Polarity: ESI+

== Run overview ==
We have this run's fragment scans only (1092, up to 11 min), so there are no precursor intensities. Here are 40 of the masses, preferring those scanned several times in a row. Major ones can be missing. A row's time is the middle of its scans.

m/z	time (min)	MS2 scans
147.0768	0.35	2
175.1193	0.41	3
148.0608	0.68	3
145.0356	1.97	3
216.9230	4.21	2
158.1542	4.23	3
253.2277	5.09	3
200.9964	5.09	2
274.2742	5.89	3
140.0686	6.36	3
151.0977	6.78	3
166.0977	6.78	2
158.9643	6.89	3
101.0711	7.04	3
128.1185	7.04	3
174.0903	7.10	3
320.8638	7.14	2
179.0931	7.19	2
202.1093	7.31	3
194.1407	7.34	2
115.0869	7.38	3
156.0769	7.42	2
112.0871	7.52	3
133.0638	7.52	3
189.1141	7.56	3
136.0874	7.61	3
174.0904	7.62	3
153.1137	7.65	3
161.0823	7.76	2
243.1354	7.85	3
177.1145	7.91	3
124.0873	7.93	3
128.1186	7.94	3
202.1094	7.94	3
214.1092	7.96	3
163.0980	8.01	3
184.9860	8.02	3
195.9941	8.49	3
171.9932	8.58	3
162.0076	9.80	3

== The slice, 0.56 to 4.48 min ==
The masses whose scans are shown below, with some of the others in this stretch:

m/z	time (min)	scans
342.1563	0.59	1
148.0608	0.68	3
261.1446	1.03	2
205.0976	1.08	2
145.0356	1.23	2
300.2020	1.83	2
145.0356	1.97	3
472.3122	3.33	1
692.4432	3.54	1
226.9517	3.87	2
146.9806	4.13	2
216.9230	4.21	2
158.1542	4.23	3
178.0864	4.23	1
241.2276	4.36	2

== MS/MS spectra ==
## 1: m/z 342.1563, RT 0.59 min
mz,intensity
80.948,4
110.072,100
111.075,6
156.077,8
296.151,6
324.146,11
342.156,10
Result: Neutral losses: H2O (water) to 324.146, CH2O2 (formic acid (or H2O + CO)) to 296.151. Characteristic ions: 110.072 histidine immonium. [M+H]+ of His Trp from METLIN (C17H19N5O3); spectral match. NC(Cc1c[nH]cn1)C(=O)NC(Cc1c[nH]c2ccccc12)C(=O)O. Class: Organic acids and derivatives / Carboxylic acids and derivatives.

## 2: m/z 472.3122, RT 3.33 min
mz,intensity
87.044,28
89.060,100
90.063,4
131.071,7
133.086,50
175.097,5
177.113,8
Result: Fragment formulas: 177.113 C8H17O4+, 133.086 C6H13O3+, 89.060 C4H9O2+, 87.044 C4H7O2+. Likely formula C21H42O10 ([M+NH4]+, ion C21H46NO10+). Likely class: Organooxygen compounds.
Candidates for C21H42O10 [M+NH4]+, with the chance of each: C=C(C)OCCOCCOCCOCCOCCOCCOCCOCCOCCO (in silico), p=0.08; CC1(C)OCCOCCOCCOCCOCCOCCOCCOCCOCCO1 (in silico), p=0.04; other, p=0.88

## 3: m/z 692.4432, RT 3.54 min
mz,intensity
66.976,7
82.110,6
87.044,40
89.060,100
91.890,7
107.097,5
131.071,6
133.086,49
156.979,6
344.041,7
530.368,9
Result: Peaks explained: 530.368 C28H52NO8+, 133.086 C6H13O3+, 131.071 C6H11O3+, 89.060 C4H9O2+, 87.044 C4H7O2+. Likely formula C31H62O15 ([M+NH4]+, ion C31H66NO15+).
Candidates for C31H62O15 [M+NH4]+, with the chance of each: C=CCOCCOCCOCCOCCOCCOCCOCCOCCOCCOCCOCCOCCOCCOCCO, p=0.26; CC(C)(C)OC(=O)CCOCCOCCOCCOCCOCCOCCOCCOCCOCCOCCOCCOCCO, p=0.20; COC(=O)CCOCCOCCOCCOCCOCCOCCOCCOCCOCCOCCOCCOCCOC(C)C, p=0.05; other, p=0.49

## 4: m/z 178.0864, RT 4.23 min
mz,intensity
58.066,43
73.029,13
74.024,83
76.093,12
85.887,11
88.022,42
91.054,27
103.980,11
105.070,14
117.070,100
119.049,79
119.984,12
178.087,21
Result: Assigned ions: 119.049 C8H7O+, 117.070 C9H9+, 74.024 C2H4NO2+. Ion formula C10H12NO2+; adduct and structure open.

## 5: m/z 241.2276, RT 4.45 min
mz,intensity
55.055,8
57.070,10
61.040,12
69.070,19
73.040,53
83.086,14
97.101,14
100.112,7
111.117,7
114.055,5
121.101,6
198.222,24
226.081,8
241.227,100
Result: Peaks explained: 198.222 C13H28N+, 83.086 C6H11+, 73.040 C2H5N2O+, 69.070 C5H9+. Likely formula C14H28N2O ([M+H]+, ion C14H29N2O+).
Candidates for C14H28N2O [M+H]+, with the chance of each: 5,5-dipentyl-1,3-diazinan-2-one, CCCCCC1(CCCCC)CNC(=O)NC1, p=0.08; 4-undecylimidazolidin-2-one, CCCCCCCCCCCC1CNC(=O)N1, p=0.08; other, p=0.84

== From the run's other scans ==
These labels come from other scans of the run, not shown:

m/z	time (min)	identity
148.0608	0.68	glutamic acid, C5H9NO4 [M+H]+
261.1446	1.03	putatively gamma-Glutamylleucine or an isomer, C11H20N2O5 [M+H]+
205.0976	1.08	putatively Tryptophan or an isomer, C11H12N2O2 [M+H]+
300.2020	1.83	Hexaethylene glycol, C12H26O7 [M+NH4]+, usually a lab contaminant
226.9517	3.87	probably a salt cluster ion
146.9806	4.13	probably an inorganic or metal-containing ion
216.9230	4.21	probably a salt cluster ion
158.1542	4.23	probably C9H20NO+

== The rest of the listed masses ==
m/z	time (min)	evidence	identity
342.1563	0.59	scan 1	putatively His Trp from METLIN, C17H19N5O3 [M+H]+
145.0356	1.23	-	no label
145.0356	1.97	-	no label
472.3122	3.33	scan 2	probably C21H42O10 [M+NH4]+, in a PEG-type series, so probably a contaminant
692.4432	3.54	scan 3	probably C31H62O15 [M+NH4]+, in a PEG-type series, so probably a contaminant
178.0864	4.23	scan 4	C10H12NO2+
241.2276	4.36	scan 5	probably C14H28N2O [M+H]+